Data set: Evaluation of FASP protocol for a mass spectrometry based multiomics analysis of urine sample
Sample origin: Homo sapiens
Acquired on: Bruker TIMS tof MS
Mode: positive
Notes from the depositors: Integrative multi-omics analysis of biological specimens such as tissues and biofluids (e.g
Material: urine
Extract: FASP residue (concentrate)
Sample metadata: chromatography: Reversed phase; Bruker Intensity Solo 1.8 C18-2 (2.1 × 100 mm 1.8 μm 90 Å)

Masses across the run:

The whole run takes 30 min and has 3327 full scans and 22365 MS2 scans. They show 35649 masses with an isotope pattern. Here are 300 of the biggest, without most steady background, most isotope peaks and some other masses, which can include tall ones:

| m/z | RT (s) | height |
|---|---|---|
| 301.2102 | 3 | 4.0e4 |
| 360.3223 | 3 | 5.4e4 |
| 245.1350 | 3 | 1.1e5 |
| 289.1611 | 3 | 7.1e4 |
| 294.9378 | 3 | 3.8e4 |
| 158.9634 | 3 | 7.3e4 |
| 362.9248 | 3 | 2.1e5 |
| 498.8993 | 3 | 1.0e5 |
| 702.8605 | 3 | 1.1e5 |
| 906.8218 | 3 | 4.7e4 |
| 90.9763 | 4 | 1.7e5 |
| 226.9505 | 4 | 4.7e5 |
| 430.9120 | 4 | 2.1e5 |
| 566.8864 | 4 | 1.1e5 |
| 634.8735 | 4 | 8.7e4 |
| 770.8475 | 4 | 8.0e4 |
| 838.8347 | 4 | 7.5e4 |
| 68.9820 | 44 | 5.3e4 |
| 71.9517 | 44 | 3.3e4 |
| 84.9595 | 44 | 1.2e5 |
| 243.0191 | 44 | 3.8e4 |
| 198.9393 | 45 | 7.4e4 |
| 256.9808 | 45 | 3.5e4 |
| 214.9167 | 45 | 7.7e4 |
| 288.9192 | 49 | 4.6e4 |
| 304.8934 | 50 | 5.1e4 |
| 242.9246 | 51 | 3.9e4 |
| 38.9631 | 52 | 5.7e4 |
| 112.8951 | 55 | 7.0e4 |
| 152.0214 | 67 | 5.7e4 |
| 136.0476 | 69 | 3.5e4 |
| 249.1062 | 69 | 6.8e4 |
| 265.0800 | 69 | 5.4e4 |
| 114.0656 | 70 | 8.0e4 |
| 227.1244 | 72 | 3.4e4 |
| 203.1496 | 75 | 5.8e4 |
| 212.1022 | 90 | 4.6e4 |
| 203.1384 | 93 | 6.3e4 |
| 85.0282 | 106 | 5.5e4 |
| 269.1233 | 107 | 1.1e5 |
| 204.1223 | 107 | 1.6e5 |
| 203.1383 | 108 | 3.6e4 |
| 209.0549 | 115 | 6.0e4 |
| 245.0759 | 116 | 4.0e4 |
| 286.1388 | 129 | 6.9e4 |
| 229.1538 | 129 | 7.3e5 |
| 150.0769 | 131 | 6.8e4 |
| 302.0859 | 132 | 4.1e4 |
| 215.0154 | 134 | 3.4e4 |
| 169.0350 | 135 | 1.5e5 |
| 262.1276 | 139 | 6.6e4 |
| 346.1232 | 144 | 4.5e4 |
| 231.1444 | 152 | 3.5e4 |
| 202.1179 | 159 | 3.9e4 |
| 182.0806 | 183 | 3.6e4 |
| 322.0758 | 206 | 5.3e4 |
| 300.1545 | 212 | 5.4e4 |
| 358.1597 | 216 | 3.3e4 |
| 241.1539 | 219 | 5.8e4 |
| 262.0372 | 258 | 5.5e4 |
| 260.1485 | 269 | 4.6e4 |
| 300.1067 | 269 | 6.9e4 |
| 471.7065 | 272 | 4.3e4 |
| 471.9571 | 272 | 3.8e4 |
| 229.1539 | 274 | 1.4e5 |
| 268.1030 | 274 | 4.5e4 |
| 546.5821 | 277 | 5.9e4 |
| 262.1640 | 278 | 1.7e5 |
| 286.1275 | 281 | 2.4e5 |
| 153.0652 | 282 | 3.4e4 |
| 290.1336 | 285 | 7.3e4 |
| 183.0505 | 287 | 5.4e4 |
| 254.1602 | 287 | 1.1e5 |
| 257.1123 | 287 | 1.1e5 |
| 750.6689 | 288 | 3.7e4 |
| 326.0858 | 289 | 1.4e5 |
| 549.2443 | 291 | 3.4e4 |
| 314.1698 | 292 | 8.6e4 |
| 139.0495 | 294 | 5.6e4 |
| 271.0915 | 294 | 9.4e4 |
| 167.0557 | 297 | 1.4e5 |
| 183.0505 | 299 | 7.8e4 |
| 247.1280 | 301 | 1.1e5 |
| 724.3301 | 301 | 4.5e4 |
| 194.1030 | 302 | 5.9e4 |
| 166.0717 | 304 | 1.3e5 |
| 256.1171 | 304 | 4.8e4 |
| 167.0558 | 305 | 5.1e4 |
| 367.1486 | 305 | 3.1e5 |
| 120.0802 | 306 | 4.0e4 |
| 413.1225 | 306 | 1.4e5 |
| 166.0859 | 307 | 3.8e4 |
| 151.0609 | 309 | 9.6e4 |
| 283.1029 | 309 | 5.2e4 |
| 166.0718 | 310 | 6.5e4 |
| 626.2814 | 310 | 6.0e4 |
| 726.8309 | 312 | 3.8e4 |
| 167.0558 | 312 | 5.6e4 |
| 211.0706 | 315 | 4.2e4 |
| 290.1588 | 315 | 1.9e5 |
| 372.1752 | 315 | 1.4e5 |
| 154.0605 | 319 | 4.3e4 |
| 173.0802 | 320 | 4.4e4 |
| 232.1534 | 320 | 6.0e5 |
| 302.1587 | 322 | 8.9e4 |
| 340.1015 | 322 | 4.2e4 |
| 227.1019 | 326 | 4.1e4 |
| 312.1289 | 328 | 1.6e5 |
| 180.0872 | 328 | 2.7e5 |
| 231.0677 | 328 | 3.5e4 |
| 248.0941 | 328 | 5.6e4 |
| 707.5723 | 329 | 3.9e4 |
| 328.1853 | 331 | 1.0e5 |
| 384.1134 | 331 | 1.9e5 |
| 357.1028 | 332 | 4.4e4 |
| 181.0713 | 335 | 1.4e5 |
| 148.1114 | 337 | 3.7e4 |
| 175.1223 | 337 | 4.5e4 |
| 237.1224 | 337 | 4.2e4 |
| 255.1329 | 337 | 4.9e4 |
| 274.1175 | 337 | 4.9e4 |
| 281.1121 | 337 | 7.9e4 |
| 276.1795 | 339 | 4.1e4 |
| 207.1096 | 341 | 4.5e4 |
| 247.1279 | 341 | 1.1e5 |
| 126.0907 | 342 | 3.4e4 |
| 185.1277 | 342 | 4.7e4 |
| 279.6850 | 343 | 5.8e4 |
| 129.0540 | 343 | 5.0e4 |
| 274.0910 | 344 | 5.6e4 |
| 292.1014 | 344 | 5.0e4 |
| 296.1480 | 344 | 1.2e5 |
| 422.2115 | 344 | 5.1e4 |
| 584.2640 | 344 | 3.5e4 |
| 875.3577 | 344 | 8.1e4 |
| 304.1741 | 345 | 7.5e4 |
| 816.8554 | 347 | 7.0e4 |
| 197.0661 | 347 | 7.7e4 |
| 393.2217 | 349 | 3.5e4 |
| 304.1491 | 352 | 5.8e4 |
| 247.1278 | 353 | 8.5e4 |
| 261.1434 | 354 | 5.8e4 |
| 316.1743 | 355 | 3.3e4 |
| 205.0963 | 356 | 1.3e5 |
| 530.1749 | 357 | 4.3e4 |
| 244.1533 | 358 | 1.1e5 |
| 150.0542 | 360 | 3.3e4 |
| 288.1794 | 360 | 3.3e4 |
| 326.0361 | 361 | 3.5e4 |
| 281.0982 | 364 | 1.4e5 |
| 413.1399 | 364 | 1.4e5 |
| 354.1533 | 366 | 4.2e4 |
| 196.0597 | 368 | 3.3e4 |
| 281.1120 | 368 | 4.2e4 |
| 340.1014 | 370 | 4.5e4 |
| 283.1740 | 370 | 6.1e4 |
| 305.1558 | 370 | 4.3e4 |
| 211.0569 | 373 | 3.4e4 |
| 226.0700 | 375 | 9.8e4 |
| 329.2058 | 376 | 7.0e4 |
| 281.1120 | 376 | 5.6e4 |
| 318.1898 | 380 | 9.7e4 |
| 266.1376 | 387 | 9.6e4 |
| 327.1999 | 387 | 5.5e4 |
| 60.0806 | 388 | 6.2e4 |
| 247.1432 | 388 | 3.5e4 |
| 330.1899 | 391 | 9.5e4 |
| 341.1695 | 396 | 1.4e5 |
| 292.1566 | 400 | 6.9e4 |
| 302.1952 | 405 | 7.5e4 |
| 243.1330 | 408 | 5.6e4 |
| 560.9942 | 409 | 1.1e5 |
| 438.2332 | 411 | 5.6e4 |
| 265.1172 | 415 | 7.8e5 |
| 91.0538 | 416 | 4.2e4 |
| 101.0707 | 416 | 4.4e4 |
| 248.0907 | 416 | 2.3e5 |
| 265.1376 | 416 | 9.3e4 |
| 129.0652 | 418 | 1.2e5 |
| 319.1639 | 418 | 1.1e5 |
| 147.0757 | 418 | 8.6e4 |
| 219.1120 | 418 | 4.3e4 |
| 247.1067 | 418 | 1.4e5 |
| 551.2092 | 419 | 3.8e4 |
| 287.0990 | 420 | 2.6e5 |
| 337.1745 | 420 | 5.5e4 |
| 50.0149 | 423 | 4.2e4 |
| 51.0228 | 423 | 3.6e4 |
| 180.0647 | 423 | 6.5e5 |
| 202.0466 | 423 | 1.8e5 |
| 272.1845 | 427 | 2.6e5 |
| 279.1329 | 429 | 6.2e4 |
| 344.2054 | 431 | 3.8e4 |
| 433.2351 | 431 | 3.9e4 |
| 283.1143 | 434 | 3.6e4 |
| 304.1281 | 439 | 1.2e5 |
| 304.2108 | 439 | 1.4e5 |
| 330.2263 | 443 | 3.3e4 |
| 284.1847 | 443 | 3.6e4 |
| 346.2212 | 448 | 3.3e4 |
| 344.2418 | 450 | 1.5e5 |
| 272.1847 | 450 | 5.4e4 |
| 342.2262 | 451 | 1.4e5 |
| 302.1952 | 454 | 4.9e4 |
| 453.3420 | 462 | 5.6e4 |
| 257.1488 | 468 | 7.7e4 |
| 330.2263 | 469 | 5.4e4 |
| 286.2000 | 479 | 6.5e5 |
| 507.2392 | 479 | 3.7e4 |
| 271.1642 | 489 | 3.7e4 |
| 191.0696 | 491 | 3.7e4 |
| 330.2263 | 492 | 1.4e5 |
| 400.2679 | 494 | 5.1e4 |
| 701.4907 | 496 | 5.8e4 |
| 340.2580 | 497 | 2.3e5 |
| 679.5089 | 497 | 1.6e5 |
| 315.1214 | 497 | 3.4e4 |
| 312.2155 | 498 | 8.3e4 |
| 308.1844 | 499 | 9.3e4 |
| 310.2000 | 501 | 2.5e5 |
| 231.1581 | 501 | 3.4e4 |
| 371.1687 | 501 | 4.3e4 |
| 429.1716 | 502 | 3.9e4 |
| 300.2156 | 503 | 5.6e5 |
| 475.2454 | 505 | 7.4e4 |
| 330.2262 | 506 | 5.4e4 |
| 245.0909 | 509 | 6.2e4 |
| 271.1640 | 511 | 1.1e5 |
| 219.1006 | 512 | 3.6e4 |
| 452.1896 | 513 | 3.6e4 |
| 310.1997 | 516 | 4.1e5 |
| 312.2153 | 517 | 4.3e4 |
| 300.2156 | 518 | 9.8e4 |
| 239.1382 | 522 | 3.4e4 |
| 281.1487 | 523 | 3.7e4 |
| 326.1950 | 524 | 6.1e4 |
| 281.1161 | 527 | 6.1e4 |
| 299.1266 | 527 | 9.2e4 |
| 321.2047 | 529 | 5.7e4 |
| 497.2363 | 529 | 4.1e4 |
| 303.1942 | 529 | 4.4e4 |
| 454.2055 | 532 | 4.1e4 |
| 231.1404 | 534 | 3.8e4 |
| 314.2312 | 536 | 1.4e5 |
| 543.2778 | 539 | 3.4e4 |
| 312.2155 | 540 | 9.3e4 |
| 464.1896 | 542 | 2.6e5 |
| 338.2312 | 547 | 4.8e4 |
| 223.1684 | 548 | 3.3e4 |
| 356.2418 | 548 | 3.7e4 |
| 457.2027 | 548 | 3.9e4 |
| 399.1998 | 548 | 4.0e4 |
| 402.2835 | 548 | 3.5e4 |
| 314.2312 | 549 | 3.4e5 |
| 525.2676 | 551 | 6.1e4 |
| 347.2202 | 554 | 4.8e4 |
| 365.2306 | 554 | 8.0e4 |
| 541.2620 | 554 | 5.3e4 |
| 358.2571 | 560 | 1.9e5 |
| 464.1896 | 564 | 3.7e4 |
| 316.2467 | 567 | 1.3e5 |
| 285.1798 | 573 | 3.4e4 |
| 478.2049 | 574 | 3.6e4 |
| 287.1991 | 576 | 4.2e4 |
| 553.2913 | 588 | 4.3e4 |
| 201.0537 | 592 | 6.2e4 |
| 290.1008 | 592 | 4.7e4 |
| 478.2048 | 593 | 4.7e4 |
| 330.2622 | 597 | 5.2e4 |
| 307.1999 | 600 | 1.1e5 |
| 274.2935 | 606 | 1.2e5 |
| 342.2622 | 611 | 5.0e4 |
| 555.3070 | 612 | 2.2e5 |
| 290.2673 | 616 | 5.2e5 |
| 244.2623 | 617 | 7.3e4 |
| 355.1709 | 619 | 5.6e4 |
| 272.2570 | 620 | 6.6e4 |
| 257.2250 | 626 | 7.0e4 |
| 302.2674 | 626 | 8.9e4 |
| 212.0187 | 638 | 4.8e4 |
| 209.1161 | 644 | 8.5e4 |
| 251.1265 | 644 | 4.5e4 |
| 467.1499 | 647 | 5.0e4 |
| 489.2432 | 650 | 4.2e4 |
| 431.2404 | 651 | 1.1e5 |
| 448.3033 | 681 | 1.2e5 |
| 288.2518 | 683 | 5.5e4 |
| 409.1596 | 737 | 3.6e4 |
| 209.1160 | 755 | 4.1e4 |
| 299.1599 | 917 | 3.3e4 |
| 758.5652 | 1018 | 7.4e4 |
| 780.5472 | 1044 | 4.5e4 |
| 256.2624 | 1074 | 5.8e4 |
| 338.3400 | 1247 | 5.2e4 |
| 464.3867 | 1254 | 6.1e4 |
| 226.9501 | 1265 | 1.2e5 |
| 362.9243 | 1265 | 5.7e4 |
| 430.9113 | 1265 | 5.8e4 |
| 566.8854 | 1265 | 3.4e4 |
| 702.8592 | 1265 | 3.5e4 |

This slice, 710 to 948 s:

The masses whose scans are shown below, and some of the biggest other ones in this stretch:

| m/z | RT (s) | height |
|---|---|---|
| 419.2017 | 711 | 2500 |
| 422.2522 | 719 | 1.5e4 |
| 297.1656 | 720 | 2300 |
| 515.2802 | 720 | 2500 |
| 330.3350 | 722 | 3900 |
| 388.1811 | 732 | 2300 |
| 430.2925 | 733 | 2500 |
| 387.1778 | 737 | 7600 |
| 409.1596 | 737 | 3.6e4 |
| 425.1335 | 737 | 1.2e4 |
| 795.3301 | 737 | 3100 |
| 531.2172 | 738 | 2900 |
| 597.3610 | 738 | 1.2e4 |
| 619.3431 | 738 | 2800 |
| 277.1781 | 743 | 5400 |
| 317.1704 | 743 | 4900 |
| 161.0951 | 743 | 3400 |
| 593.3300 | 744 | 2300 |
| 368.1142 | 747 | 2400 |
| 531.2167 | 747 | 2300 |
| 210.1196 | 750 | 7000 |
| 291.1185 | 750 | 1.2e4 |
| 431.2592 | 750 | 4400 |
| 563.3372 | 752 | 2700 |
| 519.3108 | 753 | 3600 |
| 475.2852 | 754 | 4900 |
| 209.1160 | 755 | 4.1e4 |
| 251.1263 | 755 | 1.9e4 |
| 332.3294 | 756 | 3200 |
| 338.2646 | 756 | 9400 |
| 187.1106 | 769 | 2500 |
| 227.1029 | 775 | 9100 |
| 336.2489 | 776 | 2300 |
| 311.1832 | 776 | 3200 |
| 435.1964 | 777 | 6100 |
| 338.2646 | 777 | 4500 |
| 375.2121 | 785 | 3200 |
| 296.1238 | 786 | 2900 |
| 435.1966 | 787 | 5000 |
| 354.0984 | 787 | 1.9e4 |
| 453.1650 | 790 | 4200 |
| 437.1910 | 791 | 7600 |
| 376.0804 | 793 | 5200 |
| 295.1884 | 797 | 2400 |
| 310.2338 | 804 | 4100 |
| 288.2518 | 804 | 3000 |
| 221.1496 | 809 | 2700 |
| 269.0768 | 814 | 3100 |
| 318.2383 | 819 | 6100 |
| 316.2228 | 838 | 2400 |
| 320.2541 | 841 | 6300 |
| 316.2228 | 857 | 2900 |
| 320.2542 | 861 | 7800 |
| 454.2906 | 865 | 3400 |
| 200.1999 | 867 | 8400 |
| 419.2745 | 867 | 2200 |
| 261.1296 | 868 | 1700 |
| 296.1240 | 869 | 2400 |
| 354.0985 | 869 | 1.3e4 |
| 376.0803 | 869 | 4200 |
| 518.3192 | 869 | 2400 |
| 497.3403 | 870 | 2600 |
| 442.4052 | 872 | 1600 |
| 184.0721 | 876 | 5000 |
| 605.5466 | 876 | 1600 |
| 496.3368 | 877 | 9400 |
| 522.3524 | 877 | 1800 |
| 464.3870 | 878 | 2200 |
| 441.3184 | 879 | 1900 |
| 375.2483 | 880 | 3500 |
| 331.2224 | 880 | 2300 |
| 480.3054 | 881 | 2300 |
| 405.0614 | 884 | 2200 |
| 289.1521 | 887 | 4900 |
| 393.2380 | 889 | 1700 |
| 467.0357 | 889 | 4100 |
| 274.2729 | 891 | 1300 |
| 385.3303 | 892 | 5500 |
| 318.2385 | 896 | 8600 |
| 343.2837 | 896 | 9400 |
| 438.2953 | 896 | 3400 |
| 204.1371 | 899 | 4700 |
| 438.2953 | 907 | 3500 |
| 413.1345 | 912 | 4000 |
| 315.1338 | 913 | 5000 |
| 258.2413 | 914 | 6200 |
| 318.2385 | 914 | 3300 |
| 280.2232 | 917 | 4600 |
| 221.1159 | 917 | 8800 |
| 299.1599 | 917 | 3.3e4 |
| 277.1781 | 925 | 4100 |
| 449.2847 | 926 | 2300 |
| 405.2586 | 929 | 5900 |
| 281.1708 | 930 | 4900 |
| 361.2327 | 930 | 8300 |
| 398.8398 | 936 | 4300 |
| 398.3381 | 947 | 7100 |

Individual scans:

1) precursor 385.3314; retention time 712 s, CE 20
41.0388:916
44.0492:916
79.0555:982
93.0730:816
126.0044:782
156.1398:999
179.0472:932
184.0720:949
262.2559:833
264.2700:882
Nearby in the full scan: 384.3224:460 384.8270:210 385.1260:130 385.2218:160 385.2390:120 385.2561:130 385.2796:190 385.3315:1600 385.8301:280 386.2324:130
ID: Fragments with one fitting formula: 44.0492 C2H6N+, 41.0388 C3H5+. No formula scored well. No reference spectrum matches. The spectrum may be mixed.

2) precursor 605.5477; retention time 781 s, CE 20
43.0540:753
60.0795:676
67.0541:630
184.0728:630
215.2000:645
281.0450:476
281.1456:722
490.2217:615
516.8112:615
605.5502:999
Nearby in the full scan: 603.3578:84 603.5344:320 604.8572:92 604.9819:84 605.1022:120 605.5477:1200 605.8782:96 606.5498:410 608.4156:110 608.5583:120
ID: Fragments with one fitting formula: 67.0541 C5H7+, 43.0540 C3H7+. No formula scored well. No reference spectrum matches.

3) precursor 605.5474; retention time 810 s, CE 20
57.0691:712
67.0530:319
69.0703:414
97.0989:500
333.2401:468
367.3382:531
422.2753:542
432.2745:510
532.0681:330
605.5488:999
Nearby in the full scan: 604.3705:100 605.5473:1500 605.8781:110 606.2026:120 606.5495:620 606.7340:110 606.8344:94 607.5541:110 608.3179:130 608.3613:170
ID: Ion C39H73O4+, likely [M+H-H2O]+ of C39H74O5; structure open.

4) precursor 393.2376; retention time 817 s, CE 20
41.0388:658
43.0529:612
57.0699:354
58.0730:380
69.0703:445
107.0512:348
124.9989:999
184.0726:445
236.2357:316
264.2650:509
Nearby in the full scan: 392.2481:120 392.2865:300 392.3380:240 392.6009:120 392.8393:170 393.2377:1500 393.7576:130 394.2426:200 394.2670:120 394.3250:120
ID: Fragments with one fitting formula: 57.0699 C4H9+, 41.0388 C3H5+. No formula scored well. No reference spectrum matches.

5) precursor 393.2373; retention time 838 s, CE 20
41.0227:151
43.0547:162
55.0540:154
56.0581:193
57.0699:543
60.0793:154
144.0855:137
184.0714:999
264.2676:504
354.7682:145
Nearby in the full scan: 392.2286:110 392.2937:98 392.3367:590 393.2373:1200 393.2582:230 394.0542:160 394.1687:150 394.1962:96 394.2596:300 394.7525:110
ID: Fragments with one fitting formula: 57.0699 C4H9+, 55.0540 C4H7+, 43.0547 C3H7+. No formula scored well. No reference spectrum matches.

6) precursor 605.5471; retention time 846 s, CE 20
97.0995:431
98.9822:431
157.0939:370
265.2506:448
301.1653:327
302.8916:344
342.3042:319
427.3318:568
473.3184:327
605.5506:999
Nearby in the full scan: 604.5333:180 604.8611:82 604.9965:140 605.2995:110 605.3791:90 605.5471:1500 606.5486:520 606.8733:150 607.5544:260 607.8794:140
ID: Ion formula C39H73O4+; adduct and structure open. A better scan would help confirm this. Much of the strong signal is not assigned to this ion.

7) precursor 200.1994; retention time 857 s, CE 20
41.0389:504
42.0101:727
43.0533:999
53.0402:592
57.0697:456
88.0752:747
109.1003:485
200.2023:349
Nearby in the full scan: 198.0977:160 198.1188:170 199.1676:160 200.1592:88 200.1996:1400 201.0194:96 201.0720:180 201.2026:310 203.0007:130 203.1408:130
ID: Ion C12H26NO+, likely [M+H]+ of C12H25NO; structure open. A better scan would help confirm this.
Ranked candidates for C12H25NO [M+H]+: Dodecanamide, CCCCCCCCCCCC(N)=O: 9%; something else: 91%
Annotated peaks: 41.0389 C3H5+ (C9H21NO lost); 43.0533 C3H7+ (C9H19NO lost); 57.0697 C4H9+ (C8H17NO lost); 88.0752 C4H10NO+ (C8H16 lost); 109.1003 C8H13+; 200.2023 C12H26NO+ (precursor)

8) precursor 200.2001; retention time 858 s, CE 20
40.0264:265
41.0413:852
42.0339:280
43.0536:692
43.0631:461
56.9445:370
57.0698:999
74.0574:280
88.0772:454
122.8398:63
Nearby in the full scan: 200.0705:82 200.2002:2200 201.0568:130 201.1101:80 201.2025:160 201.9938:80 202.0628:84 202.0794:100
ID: Ion C12H26NO+, likely [M+H]+ of C12H25NO; structure open.

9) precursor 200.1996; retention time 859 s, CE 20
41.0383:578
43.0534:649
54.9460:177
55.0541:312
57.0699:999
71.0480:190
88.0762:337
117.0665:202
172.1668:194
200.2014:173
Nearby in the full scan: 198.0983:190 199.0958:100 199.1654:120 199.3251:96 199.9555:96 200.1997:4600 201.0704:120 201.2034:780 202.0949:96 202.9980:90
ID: Ion C12H26NO+, likely [M+H]+ of C12H25NO; structure open.
Ranked candidates for C12H25NO [M+H]+: Dodecanamide, CCCCCCCCCCCC(N)=O: 10%; something else: 90%
Annotated peaks: 41.0383 C3H5+ (C9H21NO lost); 43.0534 C3H7+ (C9H19NO lost); 55.0541 C4H7+ (C8H19NO lost); 57.0699 C4H9+ (C8H17NO lost); 71.0480 C4H7O+ (C8H19N lost); 88.0762 C4H10NO+ (C8H16 lost); 200.2014 C12H26NO+ (precursor)

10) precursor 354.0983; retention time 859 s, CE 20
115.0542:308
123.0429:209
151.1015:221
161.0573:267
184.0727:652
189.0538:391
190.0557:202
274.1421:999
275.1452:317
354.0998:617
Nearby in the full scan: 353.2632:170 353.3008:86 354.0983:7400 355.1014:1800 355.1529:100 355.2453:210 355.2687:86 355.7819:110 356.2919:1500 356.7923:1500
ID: Precursor loses SO3 to 274.1421. Fragments with one fitting formula: 115.0542 C9H7+. No formula scored well. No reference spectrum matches.

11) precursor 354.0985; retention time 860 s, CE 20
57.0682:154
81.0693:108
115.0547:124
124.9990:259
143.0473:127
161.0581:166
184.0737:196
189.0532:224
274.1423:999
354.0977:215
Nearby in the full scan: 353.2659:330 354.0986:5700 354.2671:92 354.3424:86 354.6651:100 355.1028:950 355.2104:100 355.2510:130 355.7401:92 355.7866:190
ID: Ion C16H20NO6S+, likely [M+H]+ of C16H19NO6S; structure open. A better scan would help confirm this.
Annotated peaks: 81.0693 C6H9+; 115.0547 C9H7+; 161.0581 C10H9O2+ (C6H11NO4S lost); 189.0532 C11H9O3+ (C5H11NO3S lost); 274.1423 C16H20NO3+ (SO3 lost); 354.0977 C16H20NO6S+ (precursor)

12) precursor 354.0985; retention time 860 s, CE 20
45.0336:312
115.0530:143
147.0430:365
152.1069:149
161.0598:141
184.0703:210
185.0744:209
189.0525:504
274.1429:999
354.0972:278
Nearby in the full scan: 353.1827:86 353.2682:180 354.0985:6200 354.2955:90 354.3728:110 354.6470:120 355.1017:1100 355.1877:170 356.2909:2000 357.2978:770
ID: Ion C16H20NO6S+, likely [M+H]+ of C16H19NO6S; structure open. A better scan would help confirm this.
Annotated peaks: 45.0336 C2H5O+; 115.0530 C9H7+; 147.0430 C9H7O2+; 152.1069 C9H14NO+; 161.0598 C10H9O2+ (C6H11NO4S lost); 274.1429 C16H20NO3+ (SO3 lost); 354.0972 C16H20NO6S+ (precursor)

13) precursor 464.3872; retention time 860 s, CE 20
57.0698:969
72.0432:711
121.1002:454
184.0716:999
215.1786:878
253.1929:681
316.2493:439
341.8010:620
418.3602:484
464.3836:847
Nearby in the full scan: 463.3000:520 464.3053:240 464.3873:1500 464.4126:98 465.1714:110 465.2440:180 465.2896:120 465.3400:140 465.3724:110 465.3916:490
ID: Fragments with one fitting formula: 121.1002 C9H13+, 57.0698 C4H9+. No formula scored well. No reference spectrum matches.

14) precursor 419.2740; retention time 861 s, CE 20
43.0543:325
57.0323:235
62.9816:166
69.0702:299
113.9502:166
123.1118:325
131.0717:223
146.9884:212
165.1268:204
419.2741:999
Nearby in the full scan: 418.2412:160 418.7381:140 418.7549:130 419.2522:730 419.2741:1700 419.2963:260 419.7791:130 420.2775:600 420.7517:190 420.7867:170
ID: Fragments with one fitting formula: 165.1268 C11H17O+, 69.0702 C5H9+, 43.0543 C3H7+. No formula scored well. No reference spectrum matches. The spectrum may be mixed.

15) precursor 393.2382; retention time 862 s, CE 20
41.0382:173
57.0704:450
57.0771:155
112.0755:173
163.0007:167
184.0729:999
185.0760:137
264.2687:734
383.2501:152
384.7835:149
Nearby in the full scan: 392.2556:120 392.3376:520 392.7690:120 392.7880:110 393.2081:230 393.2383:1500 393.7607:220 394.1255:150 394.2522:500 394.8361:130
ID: Fragments with one fitting formula: 112.0755 C6H10NO+, 41.0382 C3H5+. No formula scored well. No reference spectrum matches.

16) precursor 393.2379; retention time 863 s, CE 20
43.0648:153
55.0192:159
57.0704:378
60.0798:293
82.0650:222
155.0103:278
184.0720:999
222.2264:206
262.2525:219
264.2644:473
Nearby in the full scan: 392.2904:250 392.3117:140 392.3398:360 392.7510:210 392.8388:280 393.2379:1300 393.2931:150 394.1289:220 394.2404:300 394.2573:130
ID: Fragments with one fitting formula: 82.0650 C5H8N+. No formula scored well. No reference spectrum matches.

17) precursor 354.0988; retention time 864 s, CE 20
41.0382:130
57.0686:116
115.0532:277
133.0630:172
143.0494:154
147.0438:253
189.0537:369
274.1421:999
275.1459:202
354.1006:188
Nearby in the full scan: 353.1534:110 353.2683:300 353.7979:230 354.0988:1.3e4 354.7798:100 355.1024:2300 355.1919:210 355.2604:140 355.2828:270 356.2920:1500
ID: Ion C16H20NO6S+, likely [M+H]+ of C16H19NO6S; structure open.
Annotated peaks: 41.0382 C3H5+; 115.0532 C9H7+; 143.0494 C10H7O+; 147.0438 C9H7O2+; 189.0537 C11H9O3+ (C5H11NO3S lost); 274.1421 C16H20NO3+ (SO3 lost); 354.1006 C16H20NO6S+ (precursor)

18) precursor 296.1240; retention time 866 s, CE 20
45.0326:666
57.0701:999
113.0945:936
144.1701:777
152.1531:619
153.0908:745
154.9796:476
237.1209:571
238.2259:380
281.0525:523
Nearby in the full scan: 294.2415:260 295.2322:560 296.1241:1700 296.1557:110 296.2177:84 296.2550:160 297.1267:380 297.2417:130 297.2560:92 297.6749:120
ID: Fragments with one fitting formula: 153.0908 C9H13O2+, 57.0701 C4H9+. No formula scored well. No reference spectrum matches.

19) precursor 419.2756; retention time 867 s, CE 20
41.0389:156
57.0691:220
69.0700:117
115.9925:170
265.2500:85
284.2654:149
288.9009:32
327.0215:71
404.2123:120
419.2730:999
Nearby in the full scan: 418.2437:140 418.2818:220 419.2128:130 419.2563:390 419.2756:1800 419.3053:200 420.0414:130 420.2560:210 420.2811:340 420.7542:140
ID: Fragments with one fitting formula: 69.0700 C5H9+, 57.0691 C4H9+, 41.0389 C3H5+. No formula scored well. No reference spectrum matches.

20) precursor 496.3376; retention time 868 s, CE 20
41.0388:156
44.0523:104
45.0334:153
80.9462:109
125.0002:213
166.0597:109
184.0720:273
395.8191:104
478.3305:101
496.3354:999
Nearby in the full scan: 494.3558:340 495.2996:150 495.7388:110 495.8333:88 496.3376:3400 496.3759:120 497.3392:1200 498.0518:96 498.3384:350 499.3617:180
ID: Best ion formula, uncertain: C24H51NO7P+.
Annotated peaks: 41.0388 C3H5+; 45.0334 C2H5O+; 125.0002 C2H6O4P+; 184.0720 C5H15NO4P+; 496.3354 C24H51NO7P+ (precursor)

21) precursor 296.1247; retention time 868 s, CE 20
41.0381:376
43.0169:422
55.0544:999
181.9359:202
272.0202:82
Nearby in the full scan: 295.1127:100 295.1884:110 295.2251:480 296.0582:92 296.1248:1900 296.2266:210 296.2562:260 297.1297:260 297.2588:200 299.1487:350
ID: Fragments with one fitting formula: 55.0544 C4H7+, 41.0381 C3H5+. No formula scored well. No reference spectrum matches.

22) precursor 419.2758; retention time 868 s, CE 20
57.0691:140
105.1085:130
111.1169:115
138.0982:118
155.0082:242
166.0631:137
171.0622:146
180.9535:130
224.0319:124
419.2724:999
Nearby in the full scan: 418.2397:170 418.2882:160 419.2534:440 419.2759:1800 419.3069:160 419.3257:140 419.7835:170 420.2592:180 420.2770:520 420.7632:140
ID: Fragments with one fitting formula: 111.1169 C8H15+, 57.0691 C4H9+. No formula scored well. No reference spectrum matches.

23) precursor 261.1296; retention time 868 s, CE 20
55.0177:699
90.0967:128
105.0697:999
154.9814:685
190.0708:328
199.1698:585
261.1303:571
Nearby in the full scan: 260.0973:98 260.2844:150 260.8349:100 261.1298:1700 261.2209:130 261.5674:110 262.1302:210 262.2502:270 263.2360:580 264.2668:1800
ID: Fragments with one fitting formula: 105.0697 C8H9+, 55.0177 C3H3O+. No formula scored well. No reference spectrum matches.

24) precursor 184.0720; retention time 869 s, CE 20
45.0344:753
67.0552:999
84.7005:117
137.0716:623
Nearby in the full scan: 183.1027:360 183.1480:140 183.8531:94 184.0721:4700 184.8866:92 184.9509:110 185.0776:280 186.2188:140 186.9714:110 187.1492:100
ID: Ion formula C5H15NO4P+; adduct and structure open. May be an in-source fragment.

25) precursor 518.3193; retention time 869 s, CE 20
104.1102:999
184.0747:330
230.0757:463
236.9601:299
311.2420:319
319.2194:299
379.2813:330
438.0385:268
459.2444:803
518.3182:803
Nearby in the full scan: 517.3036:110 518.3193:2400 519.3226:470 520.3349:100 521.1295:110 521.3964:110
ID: Ion formula C24H50NNaO7P+; adduct and structure open.

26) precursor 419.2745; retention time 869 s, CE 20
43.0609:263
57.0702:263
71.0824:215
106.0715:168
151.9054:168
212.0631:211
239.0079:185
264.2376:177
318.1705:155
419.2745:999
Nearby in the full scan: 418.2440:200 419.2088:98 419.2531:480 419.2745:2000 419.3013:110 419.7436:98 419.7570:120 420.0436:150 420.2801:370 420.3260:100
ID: Fragments with one fitting formula: 57.0702 C4H9+. No formula scored well. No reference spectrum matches.

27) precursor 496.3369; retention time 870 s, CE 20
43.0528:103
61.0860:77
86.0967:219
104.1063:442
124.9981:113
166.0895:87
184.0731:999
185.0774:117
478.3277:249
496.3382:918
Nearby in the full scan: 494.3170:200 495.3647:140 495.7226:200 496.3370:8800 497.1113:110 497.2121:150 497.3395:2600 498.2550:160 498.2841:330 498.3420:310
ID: lysophosphatidylcholine; LPC 16:0; C24H50NO7P; [M+H]+.
Annotated peaks: 86.0967 C5H12N+; 104.1063 C5H14NO+; 184.0731 C5H15NO4P+; 478.3277 C24H49NO6P+ (H2O lost); 496.3382 C24H51NO7P+ (precursor)

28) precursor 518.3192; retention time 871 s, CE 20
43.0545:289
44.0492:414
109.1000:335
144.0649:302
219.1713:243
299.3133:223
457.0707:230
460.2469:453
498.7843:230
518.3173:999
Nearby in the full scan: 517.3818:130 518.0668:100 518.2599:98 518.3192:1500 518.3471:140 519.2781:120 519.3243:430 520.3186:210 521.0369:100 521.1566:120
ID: Best ion formula, uncertain: C24H50NNaO7P+.
Annotated peaks: 43.0545 C3H7+; 44.0492 C2H6N+; 109.1000 C8H13+; 144.0649 C6H10NO3+; 219.1713 C13H24NaO+; 518.3173 C24H50NNaO7P+ (precursor)

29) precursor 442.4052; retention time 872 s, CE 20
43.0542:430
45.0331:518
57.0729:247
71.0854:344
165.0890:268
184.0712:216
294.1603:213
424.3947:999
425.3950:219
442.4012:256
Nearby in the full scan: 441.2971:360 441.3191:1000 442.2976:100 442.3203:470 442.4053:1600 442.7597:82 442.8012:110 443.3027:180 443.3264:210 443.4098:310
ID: Precursor loses H2O to 424.3947. Fragments with one fitting formula: 71.0854 C5H11+, 45.0331 C2H5O+, 43.0542 C3H7+. Formula candidates: C27H56NOS+ 0.13. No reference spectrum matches.

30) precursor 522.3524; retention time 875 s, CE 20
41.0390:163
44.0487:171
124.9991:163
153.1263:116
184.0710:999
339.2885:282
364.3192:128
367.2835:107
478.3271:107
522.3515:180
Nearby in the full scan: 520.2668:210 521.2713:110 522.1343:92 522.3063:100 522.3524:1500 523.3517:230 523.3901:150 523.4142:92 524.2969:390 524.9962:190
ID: Ion formula C26H53NO7P+; adduct and structure open. Likely class: Glycerophospholipids.
Annotated peaks: 41.0390 C3H5+; 44.0487 C2H6N+; 124.9991 C2H6O4P+; 153.1263 C10H17O+; 339.2885 C21H39O3+ (C5H14NO4P lost); 364.3192 C23H42NO2+; 367.2835 C22H39O4+; 478.3271 C24H49NO6P+ (C2H4O lost); 522.3515 C26H53NO7P+ (precursor)

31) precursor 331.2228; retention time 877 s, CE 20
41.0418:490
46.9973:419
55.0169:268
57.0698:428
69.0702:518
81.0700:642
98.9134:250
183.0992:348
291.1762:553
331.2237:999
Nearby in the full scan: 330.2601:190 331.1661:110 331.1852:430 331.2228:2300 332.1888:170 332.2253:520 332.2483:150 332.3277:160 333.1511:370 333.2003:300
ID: Fragments with one fitting formula: 81.0700 C6H9+, 69.0702 C5H9+, 57.0698 C4H9+. No formula scored well. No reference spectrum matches.

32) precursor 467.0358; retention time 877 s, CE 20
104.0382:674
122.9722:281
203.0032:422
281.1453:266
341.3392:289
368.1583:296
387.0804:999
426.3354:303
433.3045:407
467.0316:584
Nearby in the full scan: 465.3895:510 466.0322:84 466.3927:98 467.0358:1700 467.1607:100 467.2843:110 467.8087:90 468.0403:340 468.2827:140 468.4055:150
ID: Precursor loses SO3 to 387.0804. No formula scored well. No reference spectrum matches.

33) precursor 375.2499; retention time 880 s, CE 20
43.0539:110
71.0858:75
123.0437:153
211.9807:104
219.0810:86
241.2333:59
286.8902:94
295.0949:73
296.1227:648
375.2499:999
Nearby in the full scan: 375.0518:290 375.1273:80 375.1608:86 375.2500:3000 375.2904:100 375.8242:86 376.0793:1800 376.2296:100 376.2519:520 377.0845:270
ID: Fragments with one fitting formula: 123.0437 C7H7O2+, 71.0858 C5H11+, 43.0539 C3H7+. No formula scored well. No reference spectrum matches.

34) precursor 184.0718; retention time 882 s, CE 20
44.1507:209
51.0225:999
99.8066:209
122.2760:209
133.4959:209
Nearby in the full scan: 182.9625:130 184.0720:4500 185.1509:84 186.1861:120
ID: Ion formula C5H15NO4P+; adduct and structure open. May be an in-source fragment.
Annotated peaks: 51.0225 C4H3+

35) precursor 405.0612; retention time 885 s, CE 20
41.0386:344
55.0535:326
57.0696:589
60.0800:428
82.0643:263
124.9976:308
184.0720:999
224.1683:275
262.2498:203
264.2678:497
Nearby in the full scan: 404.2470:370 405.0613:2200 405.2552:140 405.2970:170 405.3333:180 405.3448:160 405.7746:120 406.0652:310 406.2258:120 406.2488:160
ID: Fragments with one fitting formula: 82.0643 C5H8N+, 60.0800 C3H10N+, 57.0696 C4H9+, 55.0535 C4H7+, 41.0386 C3H5+. No formula scored well. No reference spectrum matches.

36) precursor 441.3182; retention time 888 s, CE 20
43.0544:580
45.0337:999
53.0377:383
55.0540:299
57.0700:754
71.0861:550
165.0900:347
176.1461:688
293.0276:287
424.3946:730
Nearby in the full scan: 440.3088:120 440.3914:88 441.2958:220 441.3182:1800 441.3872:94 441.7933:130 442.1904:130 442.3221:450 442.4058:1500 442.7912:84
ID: Fragments with one fitting formula: 57.0700 C4H9+, 55.0540 C4H7+, 45.0337 C2H5O+, 43.0544 C3H7+. No formula scored well. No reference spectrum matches.

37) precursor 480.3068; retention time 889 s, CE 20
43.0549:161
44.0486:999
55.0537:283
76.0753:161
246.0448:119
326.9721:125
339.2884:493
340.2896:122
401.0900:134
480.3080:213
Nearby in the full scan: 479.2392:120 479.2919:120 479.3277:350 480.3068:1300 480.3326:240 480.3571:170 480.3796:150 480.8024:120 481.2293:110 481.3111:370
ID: [M+H]+ of LPE 18:1, C23H46NO7P (rule-based lipid annotation).
Annotated peaks: 43.0549 C3H7+; 44.0486 C2H6N+; 55.0537 C4H7+; 76.0753 C3H10NO+; 339.2884 C21H39O3+ (C2H8NO4P lost); 480.3080 C23H47NO7P+ (precursor)

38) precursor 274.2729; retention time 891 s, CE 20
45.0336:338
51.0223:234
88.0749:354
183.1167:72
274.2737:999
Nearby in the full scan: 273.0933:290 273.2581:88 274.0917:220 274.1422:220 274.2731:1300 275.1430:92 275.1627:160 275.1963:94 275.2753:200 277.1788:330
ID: Ion formula C16H36NO2+; adduct and structure open.
Ranked candidates for C16H32O2 [M+NH4]+: Palmitic acid, CCCCCCCCCCCCCCCC(=O)O: 26%; Methyl pentadecanoate, CCCCCCCCCCCCCCC(=O)OC: 3%; something else: 71%
Annotated peaks: 45.0336 C2H5O+; 51.0223 C4H3+; 88.0749 C4H10NO+ (C12H26O lost); 274.2737 C16H36NO2+ (precursor)

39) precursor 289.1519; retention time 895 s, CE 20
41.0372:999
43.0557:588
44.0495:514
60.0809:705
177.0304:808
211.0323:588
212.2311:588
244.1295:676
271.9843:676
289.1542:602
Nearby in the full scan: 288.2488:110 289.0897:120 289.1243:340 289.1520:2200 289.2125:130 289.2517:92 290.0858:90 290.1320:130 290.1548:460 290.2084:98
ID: Fragments with one fitting formula: 60.0809 C3H10N+, 44.0495 C2H6N+. No formula scored well. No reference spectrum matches.

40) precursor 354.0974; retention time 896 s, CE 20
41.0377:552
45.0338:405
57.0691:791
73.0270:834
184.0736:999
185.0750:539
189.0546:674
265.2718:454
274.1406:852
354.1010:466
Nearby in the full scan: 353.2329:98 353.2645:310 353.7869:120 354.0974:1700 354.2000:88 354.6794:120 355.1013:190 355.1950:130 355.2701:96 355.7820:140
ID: Precursor loses SO3 to 274.1406. Fragments with one fitting formula: 57.0691 C4H9+, 45.0338 C2H5O+. No formula scored well. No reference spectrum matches.

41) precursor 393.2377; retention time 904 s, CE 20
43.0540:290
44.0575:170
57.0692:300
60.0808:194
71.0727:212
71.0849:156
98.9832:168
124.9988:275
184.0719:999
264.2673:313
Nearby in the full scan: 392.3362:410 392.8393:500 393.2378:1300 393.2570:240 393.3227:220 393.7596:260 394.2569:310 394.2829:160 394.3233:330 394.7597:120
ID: Fragments with one fitting formula: 71.0849 C5H11+, 60.0808 C3H10N+, 57.0692 C4H9+, 43.0540 C3H7+. No formula scored well. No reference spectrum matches. The spectrum may be mixed.

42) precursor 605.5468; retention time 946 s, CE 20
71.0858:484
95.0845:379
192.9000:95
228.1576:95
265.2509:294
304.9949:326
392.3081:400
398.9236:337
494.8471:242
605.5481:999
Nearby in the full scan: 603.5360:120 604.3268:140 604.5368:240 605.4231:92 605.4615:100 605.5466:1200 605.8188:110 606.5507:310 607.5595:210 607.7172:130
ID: Best ion formula, uncertain: C39H73O4+.

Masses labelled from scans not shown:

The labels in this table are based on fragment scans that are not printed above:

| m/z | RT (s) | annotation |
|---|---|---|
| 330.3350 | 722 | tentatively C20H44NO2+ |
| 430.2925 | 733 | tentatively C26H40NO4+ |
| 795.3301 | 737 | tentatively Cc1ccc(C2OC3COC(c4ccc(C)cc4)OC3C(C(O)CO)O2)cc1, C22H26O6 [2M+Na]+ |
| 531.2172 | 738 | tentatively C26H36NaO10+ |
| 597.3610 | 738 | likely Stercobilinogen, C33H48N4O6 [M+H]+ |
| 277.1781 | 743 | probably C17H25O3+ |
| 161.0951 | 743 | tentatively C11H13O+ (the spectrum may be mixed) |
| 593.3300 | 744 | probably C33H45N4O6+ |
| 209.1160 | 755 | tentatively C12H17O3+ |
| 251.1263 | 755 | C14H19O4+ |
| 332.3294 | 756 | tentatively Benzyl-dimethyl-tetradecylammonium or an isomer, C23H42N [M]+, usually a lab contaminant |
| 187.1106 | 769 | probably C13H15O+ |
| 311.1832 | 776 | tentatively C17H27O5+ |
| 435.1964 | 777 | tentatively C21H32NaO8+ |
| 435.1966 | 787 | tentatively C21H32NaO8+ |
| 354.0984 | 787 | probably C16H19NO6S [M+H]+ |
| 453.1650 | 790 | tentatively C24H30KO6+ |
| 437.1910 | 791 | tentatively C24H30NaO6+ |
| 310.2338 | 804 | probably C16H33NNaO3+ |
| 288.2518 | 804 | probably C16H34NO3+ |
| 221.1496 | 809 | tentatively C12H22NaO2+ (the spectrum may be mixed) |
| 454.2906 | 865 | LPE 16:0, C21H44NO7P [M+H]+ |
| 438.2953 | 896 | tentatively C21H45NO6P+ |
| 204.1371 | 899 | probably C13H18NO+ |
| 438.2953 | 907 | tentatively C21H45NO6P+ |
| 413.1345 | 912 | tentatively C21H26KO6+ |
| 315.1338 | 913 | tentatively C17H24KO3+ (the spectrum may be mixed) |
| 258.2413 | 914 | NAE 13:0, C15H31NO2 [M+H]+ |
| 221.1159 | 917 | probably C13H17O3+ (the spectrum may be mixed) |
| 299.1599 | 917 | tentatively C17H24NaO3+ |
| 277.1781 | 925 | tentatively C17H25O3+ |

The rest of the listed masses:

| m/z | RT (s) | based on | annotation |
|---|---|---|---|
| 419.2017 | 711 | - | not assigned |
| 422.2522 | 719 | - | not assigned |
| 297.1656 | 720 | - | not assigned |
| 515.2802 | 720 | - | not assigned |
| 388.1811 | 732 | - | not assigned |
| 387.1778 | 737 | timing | probably [M+H]+ of the molecule that gives 795.3301 (C22H26O6) |
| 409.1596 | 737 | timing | probably [M+Na]+ of the molecule that gives 795.3301 (C22H26O6) |
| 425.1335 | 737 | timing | probably [M+K]+ of the molecule that gives 795.3301 (C22H26O6) |
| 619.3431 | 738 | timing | probably [M+Na]+ of the molecule that gives 597.3610 (likely Stercobilinogen) |
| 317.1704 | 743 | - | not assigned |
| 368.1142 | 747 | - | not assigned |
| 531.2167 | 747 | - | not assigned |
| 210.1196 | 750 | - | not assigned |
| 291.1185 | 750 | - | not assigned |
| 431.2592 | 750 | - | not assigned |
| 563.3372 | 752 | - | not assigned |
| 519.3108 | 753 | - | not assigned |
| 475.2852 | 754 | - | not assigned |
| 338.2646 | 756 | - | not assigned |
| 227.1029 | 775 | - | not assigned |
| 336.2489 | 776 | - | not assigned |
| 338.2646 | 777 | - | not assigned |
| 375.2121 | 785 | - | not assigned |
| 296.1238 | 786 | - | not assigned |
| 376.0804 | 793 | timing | probably [M+Na]+ of the molecule that gives 354.0984 (C16H19NO6S) |
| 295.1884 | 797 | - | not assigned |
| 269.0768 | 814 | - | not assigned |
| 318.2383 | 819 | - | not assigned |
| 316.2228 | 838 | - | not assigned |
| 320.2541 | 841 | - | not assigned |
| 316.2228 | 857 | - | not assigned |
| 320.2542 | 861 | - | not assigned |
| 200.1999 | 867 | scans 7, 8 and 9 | probably C12H25NO [M+H]+ |
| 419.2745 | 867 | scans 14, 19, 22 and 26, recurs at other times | not assigned (perhaps background, or a peak's tail) |
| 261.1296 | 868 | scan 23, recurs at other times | not assigned (perhaps background, or a peak's tail) |
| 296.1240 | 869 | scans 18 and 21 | not assigned |
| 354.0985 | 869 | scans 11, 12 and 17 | probably C16H19NO6S [M+H]+ |
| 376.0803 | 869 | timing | probably [M+Na]+ of the molecule that gives 354.0985 (C16H19NO6S) |
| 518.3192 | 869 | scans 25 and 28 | probably C24H50NNaO7P+ |
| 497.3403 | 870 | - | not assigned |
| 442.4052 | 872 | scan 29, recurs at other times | not assigned (perhaps background, or a peak's tail) |
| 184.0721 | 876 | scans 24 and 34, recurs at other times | probably C5H15NO4P+ (perhaps background, or a peak's tail) |
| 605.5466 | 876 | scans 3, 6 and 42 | probably C39H74O5 [M+H-H2O]+ |
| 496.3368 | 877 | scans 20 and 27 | LPC 16:0, C24H50NO7P [M+H]+ |
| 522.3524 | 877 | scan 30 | C26H53NO7P+ |
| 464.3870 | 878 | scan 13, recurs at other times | not assigned (perhaps background, or a peak's tail) |
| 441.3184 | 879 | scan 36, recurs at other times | not assigned (perhaps background, or a peak's tail) |
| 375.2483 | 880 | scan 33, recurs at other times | not assigned (perhaps background, or a peak's tail) |
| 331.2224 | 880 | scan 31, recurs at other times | not assigned (perhaps background, or a peak's tail) |
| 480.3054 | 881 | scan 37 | LPE 18:1, C23H46NO7P [M+H]+ |
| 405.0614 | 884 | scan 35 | not assigned |
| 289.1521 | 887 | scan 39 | not assigned |
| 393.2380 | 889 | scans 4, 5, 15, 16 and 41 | not assigned |
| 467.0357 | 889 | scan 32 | not assigned |
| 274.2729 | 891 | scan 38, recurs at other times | C16H36NO2+ (perhaps background, or a peak's tail) |
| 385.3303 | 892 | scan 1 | not assigned |
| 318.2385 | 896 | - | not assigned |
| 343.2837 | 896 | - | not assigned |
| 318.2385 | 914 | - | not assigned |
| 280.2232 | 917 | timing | probably [M+Na]+ of the molecule that gives 258.2413 (NAE 13:0) |
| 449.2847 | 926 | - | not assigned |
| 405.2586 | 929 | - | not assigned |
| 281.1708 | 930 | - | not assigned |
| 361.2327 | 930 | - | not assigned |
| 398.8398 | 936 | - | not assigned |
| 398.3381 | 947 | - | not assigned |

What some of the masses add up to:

- At 737 s, 4 masses probably come from one molecule, tentatively Cc1ccc(C2OC3COC(c4ccc(C)cc4)OC3C(C(O)CO)O2)cc1 (C22H26O6): 795.3301 [2M+Na]+, 387.1778 [M+H]+, 409.1596 [M+Na]+ and 425.1335 [M+K]+.
- At 738 s, 2 masses probably come from one molecule, likely Stercobilinogen (C33H48N4O6): 597.3610 [M+H]+ and 619.3431 [M+Na]+.
- At 787 s, 2 masses probably come from one molecule, C16H19NO6S: 354.0984 [M+H]+ and 376.0804 [M+Na]+.
- At 869 s, 2 masses probably come from one molecule, C16H19NO6S: 354.0985 [M+H]+ and 376.0803 [M+Na]+.
- At 914 s, 2 masses probably come from one molecule, NAE 13:0 (C15H31NO2): 258.2413 [M+H]+ and 280.2232 [M+Na]+.